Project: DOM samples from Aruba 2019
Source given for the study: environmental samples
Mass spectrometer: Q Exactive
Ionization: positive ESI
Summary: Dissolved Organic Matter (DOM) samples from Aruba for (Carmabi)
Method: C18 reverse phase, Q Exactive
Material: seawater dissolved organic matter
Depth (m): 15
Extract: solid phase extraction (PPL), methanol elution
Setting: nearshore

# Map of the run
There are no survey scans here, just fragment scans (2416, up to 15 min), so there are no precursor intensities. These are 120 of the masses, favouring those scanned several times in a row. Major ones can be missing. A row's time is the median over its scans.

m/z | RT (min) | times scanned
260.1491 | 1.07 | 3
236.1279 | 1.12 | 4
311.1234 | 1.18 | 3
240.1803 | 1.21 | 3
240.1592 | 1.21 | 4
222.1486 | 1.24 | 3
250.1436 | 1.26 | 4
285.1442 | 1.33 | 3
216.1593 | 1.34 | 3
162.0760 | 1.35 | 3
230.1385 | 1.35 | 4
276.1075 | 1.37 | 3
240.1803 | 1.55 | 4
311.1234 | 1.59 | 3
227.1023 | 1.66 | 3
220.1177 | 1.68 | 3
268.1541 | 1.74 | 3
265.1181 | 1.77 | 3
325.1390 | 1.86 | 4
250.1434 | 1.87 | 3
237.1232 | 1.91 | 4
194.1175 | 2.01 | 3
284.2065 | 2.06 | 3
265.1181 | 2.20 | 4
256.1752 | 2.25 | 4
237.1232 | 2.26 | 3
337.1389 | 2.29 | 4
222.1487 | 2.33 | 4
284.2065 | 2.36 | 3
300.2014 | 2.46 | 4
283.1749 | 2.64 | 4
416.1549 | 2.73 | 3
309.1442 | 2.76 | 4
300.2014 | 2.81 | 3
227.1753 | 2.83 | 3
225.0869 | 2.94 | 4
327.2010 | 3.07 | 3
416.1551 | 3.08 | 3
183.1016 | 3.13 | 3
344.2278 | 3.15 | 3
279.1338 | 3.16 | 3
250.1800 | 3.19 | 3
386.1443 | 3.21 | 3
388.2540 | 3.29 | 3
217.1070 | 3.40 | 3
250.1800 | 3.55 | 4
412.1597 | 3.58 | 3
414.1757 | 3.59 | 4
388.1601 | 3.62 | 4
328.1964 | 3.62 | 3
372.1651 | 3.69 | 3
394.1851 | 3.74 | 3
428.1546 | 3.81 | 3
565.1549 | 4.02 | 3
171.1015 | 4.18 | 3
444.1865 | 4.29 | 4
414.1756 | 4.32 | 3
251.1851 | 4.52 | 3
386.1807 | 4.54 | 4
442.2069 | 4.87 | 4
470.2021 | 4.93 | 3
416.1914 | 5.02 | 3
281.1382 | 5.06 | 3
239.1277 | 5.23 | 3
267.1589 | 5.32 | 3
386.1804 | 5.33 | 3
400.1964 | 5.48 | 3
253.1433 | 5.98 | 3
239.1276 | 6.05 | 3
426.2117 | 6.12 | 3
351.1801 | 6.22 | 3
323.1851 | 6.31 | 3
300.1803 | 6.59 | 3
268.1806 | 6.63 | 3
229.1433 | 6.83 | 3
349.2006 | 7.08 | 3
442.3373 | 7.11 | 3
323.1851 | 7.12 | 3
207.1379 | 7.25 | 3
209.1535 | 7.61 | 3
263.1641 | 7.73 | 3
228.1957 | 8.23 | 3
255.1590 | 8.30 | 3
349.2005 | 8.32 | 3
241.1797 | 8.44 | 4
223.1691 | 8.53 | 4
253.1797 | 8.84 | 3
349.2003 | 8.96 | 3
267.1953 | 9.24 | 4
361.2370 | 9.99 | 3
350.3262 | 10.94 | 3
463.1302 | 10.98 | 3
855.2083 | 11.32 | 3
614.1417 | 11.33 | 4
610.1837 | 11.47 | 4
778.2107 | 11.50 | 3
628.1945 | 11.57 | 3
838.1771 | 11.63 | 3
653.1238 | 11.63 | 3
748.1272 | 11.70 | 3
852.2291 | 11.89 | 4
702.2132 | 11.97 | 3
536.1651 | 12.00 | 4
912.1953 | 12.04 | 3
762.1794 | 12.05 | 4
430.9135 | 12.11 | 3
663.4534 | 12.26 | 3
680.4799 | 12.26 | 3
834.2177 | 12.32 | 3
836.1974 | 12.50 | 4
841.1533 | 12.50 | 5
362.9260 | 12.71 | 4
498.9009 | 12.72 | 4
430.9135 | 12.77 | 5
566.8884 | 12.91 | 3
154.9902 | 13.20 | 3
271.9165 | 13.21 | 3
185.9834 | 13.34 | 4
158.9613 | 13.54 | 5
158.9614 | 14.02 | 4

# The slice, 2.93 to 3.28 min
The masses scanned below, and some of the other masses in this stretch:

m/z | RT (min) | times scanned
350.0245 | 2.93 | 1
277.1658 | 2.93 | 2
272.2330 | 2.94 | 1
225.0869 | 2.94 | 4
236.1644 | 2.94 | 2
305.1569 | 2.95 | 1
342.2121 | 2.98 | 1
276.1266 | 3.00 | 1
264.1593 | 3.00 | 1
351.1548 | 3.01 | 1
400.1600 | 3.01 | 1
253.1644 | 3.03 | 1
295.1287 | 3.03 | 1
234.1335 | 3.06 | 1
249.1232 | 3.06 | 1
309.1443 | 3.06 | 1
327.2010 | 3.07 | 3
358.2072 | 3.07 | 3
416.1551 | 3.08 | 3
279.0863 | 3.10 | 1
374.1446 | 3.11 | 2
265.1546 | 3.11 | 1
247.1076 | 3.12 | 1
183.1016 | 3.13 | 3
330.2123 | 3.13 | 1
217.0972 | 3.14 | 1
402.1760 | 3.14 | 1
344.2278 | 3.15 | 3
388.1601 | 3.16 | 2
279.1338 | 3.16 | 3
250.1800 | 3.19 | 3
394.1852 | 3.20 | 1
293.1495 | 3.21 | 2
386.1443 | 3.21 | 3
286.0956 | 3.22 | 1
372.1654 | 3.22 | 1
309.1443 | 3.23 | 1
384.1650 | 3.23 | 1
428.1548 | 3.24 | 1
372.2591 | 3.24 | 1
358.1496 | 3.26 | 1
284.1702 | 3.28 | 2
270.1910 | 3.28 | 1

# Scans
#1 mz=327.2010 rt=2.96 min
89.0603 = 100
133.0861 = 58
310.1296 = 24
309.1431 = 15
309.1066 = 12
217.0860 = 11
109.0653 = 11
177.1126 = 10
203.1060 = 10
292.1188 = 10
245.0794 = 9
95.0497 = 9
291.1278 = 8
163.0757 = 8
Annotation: Fragment formulas: 133.0861 C6H13O3+, 109.0653 C7H9O+, 89.0603 C4H9O2+. [M+H]+ of C14H30O8; a weak lead is heptaethylene glycol, OCCOCCOCCOCCOCCOCCOCCO or something close to it. Confidence 0.66.
Structure candidates for C14H30O8 [M+H]+, most likely first: heptaethylene glycol, OCCOCCOCCOCCOCCOCCOCCO 0.13; not listed 0.87

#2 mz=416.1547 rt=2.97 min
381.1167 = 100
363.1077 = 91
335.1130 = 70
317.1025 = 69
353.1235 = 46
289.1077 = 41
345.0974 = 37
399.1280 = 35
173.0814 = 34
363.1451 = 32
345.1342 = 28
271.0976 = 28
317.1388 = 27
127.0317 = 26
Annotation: Neutral losses: NH3 to 399.1280. Peaks explained: 363.1077 C18H19O8+, 353.1235 C17H21O8+, 345.0974 C18H17O7+, 335.1130 C17H19O7+, 317.1025 C17H17O6+, 289.1077 C16H17O5+. Ion C18H26NO10+, likely [M+NH4]+ of C18H22O10; structure open. Confidence 0.96.

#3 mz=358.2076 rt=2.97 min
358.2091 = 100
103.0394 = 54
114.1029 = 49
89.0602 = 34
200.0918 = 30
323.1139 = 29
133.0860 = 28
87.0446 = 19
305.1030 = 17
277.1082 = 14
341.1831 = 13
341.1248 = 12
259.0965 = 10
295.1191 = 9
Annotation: Peaks explained: 114.1029 C5H12N3+, 103.0394 C4H7O3+, 89.0602 C4H9O2+. [M+H]+ of C15H27N5O5; probably CC(C)CC(NC(=O)C1OC1C(=O)O)C(=O)NCCCCNC(=N)N or a near isomer. Confidence 0.77.
Structure candidates for C15H27N5O5 [M+H]+, most likely first: CC(C)CC(NC(=O)C1OC1C(=O)O)C(=O)NCCCCNC(=N)N 0.20; CCC(C)C(NC(=O)C1OC1C(=O)O)C(=O)NCCCCNC(=N)N (in silico) 0.04; not listed 0.76

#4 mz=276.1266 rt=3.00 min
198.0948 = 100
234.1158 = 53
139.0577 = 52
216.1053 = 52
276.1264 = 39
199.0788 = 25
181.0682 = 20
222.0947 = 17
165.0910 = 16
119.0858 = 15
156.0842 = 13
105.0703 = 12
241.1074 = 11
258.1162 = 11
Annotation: Neutral losses: H2O to 258.1162, C2H2O to 234.1158, 3 H2O to 222.0947, C2H4O2 to 216.1053. Assigned product ions: 234.1158 C10H20NO3S+, 216.1053 C10H18NO2S+, 199.0788 C10H15O2S+, 198.0948 C10H16NOS+, 181.0682 C10H13OS+, 139.0577 C8H11S+. Ion C12H22NO4S+, likely [M+H]+ of C12H21NO4S; structure open. Confidence 0.77.

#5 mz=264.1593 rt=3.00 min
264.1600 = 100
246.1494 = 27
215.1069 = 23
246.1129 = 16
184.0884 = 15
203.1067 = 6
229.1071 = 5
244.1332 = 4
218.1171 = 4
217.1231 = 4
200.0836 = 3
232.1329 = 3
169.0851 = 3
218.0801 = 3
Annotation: Neutral losses: H2O to 246.1494, CH4O to 232.1329, C2H6O to 218.1171. Assigned product ions: 246.1494 C15H20NO2+, 232.1329 C14H18NO2+, 218.1171 C13H16NO2+, 217.1231 C14H17O2+, 215.1069 C14H15O2+, 203.1067 C13H15O2+. Ion C15H22NO3+, likely [M+H]+ of C15H21NO3; structure open. Confidence 0.73.

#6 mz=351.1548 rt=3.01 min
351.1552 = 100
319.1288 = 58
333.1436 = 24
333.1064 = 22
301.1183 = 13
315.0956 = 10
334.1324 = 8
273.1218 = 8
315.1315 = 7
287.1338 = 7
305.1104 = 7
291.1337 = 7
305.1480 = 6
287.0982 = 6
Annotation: Neutral losses: CH4O to 319.1288, C2H4O2 to 291.1337. Fragments: 319.1288 C16H19N2O5+, 301.1183 C16H17N2O4+. Tentative composition C17H23N2O6+.

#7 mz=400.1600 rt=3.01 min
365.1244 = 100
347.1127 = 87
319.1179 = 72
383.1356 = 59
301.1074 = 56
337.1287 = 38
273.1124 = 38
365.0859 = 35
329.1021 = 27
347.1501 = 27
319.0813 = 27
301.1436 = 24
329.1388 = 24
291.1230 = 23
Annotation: Fragments: 365.1244 C18H21O8+, 347.1127 C18H19O7+, 319.1179 C17H19O6+. The ion is C18H26NO9+. Confidence 1.00.

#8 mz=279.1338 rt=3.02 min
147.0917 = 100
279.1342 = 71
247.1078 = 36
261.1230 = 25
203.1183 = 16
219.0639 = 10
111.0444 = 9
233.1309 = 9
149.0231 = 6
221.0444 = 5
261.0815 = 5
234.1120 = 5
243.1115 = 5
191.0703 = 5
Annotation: Assigned product ions: 261.1230 C14H17N2O3+, 247.1078 C13H15N2O3+, 203.1183 C12H15N2O+, 149.0231 C8H5O3+, 147.0917 C9H11N2+, 111.0444 C6H7O2+. Ion C14H19N2O4+, likely [M+H]+ of C14H18N2O4; structure open. Confidence 0.77.
Structure candidates for C14H18N2O4 [M+H]+, most likely first: alpha-ribazole, Cc1cc2ncn(C3OC(CO)C(O)C3O)c2cc1C 0.12; not listed 0.88

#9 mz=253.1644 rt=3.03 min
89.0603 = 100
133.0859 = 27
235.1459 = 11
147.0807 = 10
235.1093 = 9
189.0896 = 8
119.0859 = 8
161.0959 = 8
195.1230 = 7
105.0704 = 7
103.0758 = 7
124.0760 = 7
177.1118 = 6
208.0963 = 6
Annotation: Formula candidates: C11H25O6+, score 0.76. If right, neutral C11H24O6, [M+H]+. Assuming C11H25O6+: peaks explained: 195.1230 C8H19O5+, 133.0859 C6H13O3+, 119.0859 C9H11+, 89.0603 C4H9O2+. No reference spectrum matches.

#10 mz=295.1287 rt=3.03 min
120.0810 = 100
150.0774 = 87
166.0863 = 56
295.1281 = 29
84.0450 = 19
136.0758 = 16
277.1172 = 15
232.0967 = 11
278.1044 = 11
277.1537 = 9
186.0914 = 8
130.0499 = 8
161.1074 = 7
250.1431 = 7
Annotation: Neutral losses: C5H7NO3 to 166.0863. [M+H]+ of C14H18N2O5, probably Glutamylphenylalanine, NC(CCC(=O)NC(Cc1ccccc1)C(=O)O)C(=O)O. Confidence 0.77.
Structure candidates for C14H18N2O5 [M+H]+, most likely first: Glutamylphenylalanine, NC(CCC(=O)NC(Cc1ccccc1)C(=O)O)C(=O)O 0.77; not listed 0.23

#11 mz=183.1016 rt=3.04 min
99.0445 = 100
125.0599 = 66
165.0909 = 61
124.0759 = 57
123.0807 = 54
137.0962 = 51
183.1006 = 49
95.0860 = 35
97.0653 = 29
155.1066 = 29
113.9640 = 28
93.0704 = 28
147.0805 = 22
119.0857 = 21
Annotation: Ion C10H15O3+, likely [M+H]+ of C10H14O3; structure open. Confidence 0.82.

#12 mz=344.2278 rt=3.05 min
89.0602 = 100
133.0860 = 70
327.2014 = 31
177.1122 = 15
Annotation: Appears at about the same time as scan 1, and together they fit one molecule, C14H30O8, as [M+H]+ there and [M+NH4]+ here. Fragments: 327.2014 C14H31O8+, 177.1122 C8H17O4+, 133.0860 C6H13O3+, 89.0602 C4H9O2+. C14H30O8, seen as [M+NH4]+; assigned to heptaethylene glycol, OCCOCCOCCOCCOCCOCCOCCO. Confidence 0.96. Class: Organooxygen compounds.
Structure candidates for C14H30O8 [M+NH4]+, most likely first: heptaethylene glycol, OCCOCCOCCOCCOCCOCCOCCO 0.96; not listed 0.04

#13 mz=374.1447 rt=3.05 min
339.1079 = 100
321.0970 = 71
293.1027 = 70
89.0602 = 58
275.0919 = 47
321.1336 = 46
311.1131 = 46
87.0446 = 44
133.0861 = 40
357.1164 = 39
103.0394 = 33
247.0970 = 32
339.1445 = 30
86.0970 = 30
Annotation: Peaks explained: 339.1079 C16H19O8+, 321.0970 C16H17O7+, 293.1027 C15H17O6+, 89.0602 C4H9O2+. The ion is C16H24NO9+. Confidence 0.99.

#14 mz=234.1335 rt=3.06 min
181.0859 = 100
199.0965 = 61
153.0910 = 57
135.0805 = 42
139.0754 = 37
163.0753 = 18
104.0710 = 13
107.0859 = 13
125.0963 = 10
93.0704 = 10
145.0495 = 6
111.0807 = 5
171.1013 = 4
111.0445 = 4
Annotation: Fragments: 199.0965 C10H15O4+, 181.0859 C10H13O3+, 153.0910 C9H13O2+. The ion is C10H20NO5+. Confidence 1.00.

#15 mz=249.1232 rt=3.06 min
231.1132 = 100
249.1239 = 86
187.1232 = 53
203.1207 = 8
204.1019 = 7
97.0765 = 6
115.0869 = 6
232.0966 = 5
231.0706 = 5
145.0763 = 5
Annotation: Peaks explained: 231.1132 C13H15N2O2+, 204.1019 C12H14NO2+, 187.1232 C12H15N2+, 97.0765 C5H9N2+. Ion C13H17N2O3+, likely [M+H]+ of C13H16N2O3; structure open. Confidence 0.82.

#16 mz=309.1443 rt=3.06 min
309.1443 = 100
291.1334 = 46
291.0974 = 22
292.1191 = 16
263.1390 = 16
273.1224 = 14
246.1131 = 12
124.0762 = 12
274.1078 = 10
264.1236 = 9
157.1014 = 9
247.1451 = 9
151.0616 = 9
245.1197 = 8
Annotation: Neutral losses: NH3 to 292.1191, H2O to 291.1334, H2O + NH3 to 274.1078, CH2O2 to 263.1390. Peaks explained: 292.1191 C15H18NO5+, 263.1390 C14H19N2O3+. The ion is C15H21N2O5+. Confidence 0.99.

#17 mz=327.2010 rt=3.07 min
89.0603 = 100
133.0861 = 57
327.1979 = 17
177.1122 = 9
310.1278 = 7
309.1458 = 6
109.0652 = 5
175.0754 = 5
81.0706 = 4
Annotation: Comes out with scan 12, and together they fit one molecule, C14H30O8, as [M+NH4]+ there and [M+H]+ here. Fragments: 177.1122 C8H17O4+, 133.0861 C6H13O3+, 109.0652 C7H9O+, 89.0603 C4H9O2+. [M+H]+ of C14H30O8; a weak lead is heptaethylene glycol, OCCOCCOCCOCCOCCOCCOCCO or something close to it. Confidence 0.69.
Structure candidates for C14H30O8 [M+H]+, most likely first: heptaethylene glycol, OCCOCCOCCOCCOCCOCCOCCO 0.14; not listed 0.86

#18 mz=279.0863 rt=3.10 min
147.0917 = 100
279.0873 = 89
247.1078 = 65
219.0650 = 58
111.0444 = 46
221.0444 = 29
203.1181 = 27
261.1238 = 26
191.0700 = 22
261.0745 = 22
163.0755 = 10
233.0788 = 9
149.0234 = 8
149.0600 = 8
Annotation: Neutral losses: C2H4O2 to 219.0650. Fragments: 221.0444 C11H9O5+, 219.0650 C12H11O4+, 191.0700 C11H11O3+, 111.0444 C6H7O2+. Tentative composition C14H15O6+.

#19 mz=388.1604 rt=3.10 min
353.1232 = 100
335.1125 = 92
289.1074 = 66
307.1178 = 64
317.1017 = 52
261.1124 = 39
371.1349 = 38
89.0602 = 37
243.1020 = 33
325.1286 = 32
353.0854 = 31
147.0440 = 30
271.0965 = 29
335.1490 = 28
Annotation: Peaks explained: 353.1232 C17H21O8+, 335.1125 C17H19O7+, 307.1178 C16H19O6+, 289.1074 C16H17O5+. Ion C17H26NO9+, likely [M+NH4]+ of C17H22O9; structure open. Confidence 0.95. Class: Prenol lipids.

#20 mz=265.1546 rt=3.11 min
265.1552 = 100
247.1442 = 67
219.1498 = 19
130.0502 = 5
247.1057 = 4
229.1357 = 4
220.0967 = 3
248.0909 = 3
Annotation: Peaks explained: 247.1442 C14H19N2O2+, 219.1498 C13H19N2O+, 130.0502 C5H8NO3+. The ion is C14H21N2O3+. Confidence 1.00.

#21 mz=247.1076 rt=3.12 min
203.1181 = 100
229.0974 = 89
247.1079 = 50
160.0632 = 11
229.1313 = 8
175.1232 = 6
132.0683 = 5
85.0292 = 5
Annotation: Fragment formulas: 229.0974 C13H13N2O2+, 203.1181 C12H15N2O+, 175.1232 C11H15N2+, 85.0292 C4H5O2+. The ion is C13H15N2O3+. Confidence 0.99.

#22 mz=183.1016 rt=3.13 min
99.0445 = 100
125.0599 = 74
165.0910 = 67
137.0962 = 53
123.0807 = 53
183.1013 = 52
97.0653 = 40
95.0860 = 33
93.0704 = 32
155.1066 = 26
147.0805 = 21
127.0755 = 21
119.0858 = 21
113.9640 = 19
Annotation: Fragment formulas: 165.0910 C10H13O2+, 125.0599 C7H9O2+, 99.0445 C5H7O2+. The ion is C10H15O3+. Confidence 1.00.

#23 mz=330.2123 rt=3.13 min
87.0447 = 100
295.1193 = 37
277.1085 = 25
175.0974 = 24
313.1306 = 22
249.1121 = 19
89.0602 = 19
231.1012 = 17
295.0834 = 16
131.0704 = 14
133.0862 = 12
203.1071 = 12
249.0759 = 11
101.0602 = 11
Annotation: Small ions: 101.0602 C5H9O2+, 89.0602 C4H9O2+, 87.0447 C4H7O2+. Formula: undetermined. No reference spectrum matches.

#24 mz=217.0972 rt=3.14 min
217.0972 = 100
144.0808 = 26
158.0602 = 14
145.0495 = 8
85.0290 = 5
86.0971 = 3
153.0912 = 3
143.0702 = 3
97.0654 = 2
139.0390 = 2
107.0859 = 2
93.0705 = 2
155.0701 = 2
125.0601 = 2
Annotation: The ion is C12H13N2O2+. Confidence 0.96.

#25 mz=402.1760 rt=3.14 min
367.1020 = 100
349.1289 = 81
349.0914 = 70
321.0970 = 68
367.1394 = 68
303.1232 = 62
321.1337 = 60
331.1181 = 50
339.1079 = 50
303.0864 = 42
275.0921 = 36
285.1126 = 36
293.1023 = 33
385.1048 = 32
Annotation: Neutral losses: H2O + NH3 to 367.1394. Assigned product ions: 367.1394 C18H23O8+, 349.1289 C18H21O7+, 331.1181 C18H19O6+, 321.1337 C17H21O6+, 321.0970 C16H17O7+, 303.1232 C17H19O5+. Ion C18H28NO9+, likely [M+NH4]+ of C18H24O9; structure open. Confidence 0.97.

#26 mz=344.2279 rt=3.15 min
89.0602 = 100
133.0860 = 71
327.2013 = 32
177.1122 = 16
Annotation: Elutes with scan 1, and together they fit one molecule, C14H30O8, as [M+H]+ there and [M+NH4]+ here. Assigned product ions: 327.2013 C14H31O8+, 177.1122 C8H17O4+, 133.0860 C6H13O3+, 89.0602 C4H9O2+. C14H30O8, seen as [M+NH4]+; assigned to heptaethylene glycol, OCCOCCOCCOCCOCCOCCOCCO. Confidence 0.96. Class: Organooxygen compounds.
Structure candidates for C14H30O8 [M+NH4]+, most likely first: heptaethylene glycol, OCCOCCOCCOCCOCCOCCOCCO 0.96; not listed 0.04

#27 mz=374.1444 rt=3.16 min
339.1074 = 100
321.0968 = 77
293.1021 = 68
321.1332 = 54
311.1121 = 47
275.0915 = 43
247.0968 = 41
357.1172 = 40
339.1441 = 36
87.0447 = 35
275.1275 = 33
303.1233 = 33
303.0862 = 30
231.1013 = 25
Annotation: Assigned product ions: 339.1074 C16H19O8+, 321.0968 C16H17O7+, 311.1121 C15H19O7+, 293.1021 C15H17O6+. Ion C16H24NO9+, likely [M+NH4]+ of C16H20O9; structure open. Confidence 0.97.

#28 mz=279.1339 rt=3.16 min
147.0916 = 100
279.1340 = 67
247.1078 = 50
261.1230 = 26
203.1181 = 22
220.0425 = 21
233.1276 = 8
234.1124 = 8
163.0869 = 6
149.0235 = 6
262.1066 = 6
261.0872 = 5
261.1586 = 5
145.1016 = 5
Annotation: Fragment formulas: 261.1230 C14H17N2O3+, 247.1078 C13H15N2O3+, 147.0916 C9H11N2+. Ion C14H19N2O4+, likely [M+H]+ of C14H18N2O4; structure open. Confidence 0.78.
Structure candidates for C14H18N2O4 [M+H]+, most likely first: alpha-ribazole, Cc1cc2ncn(C3OC(CO)C(O)C3O)c2cc1C 0.13; not listed 0.87

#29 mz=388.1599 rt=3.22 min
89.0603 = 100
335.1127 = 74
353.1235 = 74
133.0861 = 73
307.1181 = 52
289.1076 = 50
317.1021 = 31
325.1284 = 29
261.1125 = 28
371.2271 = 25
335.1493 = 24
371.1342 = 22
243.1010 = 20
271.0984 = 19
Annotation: Assigned ions: 353.1235 C17H21O8+, 335.1127 C17H19O7+, 89.0603 C4H9O2+. Ion C17H26NO9+, likely [M+NH4]+ of C17H22O9; structure open. Confidence 0.99.

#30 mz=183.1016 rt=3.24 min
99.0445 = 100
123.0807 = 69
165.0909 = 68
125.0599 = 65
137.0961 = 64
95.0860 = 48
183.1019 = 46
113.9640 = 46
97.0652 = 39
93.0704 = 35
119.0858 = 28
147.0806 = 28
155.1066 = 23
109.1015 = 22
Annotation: Assigned product ions: 165.0909 C10H13O2+, 125.0599 C7H9O2+, 123.0807 C8H11O+, 99.0445 C5H7O2+. The ion is C10H15O3+. Confidence 1.00.

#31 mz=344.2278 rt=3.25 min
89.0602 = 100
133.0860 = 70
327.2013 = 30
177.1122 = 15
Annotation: This mass peaks at the same time as that of scan 1, and together they fit one molecule, C14H30O8, as [M+H]+ there and [M+NH4]+ here. Assigned product ions: 327.2013 C14H31O8+, 177.1122 C8H17O4+, 133.0860 C6H13O3+, 89.0602 C4H9O2+. C14H30O8, seen as [M+NH4]+; assigned to heptaethylene glycol, OCCOCCOCCOCCOCCOCCOCCO. Confidence 0.96.
Structure candidates for C14H30O8 [M+NH4]+, most likely first: heptaethylene glycol, OCCOCCOCCOCCOCCOCCOCCO 0.96; not listed 0.04

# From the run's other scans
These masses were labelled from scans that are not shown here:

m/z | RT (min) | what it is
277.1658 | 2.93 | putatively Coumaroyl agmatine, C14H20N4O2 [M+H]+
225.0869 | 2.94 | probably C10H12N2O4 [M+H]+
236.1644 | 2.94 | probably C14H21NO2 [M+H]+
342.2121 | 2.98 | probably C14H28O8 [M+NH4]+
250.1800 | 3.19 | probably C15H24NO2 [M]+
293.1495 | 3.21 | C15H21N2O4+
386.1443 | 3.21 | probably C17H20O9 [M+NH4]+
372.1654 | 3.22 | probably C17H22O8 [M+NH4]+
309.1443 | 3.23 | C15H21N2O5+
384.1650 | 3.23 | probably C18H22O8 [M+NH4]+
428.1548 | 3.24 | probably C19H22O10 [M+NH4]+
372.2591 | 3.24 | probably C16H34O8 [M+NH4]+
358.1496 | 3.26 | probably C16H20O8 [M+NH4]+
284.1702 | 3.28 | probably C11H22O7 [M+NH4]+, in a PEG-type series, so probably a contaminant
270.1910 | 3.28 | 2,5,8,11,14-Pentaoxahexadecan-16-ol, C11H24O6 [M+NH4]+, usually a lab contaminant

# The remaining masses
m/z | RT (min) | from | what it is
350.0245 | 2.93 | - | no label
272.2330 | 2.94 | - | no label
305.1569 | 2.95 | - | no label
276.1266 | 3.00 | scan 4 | probably C12H21NO4S [M+H]+
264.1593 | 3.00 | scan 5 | probably C15H21NO3 [M+H]+
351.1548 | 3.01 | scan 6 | tentatively C17H23N2O6+
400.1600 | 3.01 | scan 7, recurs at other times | C18H26NO9+ (perhaps background, or a peak's tail)
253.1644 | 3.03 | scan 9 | no label
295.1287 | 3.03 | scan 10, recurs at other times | likely Glutamylphenylalanine, C14H18N2O5 [M+H]+ (perhaps background, or a peak's tail)
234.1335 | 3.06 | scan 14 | C10H20NO5+
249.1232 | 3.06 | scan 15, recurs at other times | probably C13H16N2O3 [M+H]+ (perhaps background, or a peak's tail)
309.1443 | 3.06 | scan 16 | C15H21N2O5+
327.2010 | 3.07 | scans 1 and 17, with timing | probably [M+H]+ of the molecule that gives 344.2278 (heptaethylene glycol), usually a lab contaminant
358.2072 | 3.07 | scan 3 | likely CC(C)CC(NC(=O)C1OC1C(=O)O)C(=O)NCCCCNC(=N)N or an isomer, C15H27N5O5 [M+H]+, usually a lab contaminant
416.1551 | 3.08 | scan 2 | probably C18H22O10 [M+NH4]+
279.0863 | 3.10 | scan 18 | tentatively C14H15O6+
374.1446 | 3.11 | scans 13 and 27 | probably C16H20O9 [M+NH4]+
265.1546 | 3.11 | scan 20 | C14H21N2O3+
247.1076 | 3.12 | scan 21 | C13H15N2O3+
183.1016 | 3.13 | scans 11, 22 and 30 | probably C10H14O3 [M+H]+
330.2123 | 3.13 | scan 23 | no label
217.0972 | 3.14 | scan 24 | C12H13N2O2+
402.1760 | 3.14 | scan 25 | probably C18H24O9 [M+NH4]+
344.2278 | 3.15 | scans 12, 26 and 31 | heptaethylene glycol, C14H30O8 [M+NH4]+, usually a lab contaminant
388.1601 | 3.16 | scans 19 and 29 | probably C17H22O9 [M+NH4]+
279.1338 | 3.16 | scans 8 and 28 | probably C14H18N2O4 [M+H]+
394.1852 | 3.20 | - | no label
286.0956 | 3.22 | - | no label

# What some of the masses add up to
- At 3.15 min, 2 masses probably come from one molecule, heptaethylene glycol (C14H30O8), usually a lab contaminant: 344.2278 [M+NH4]+ and 327.2010 [M+H]+.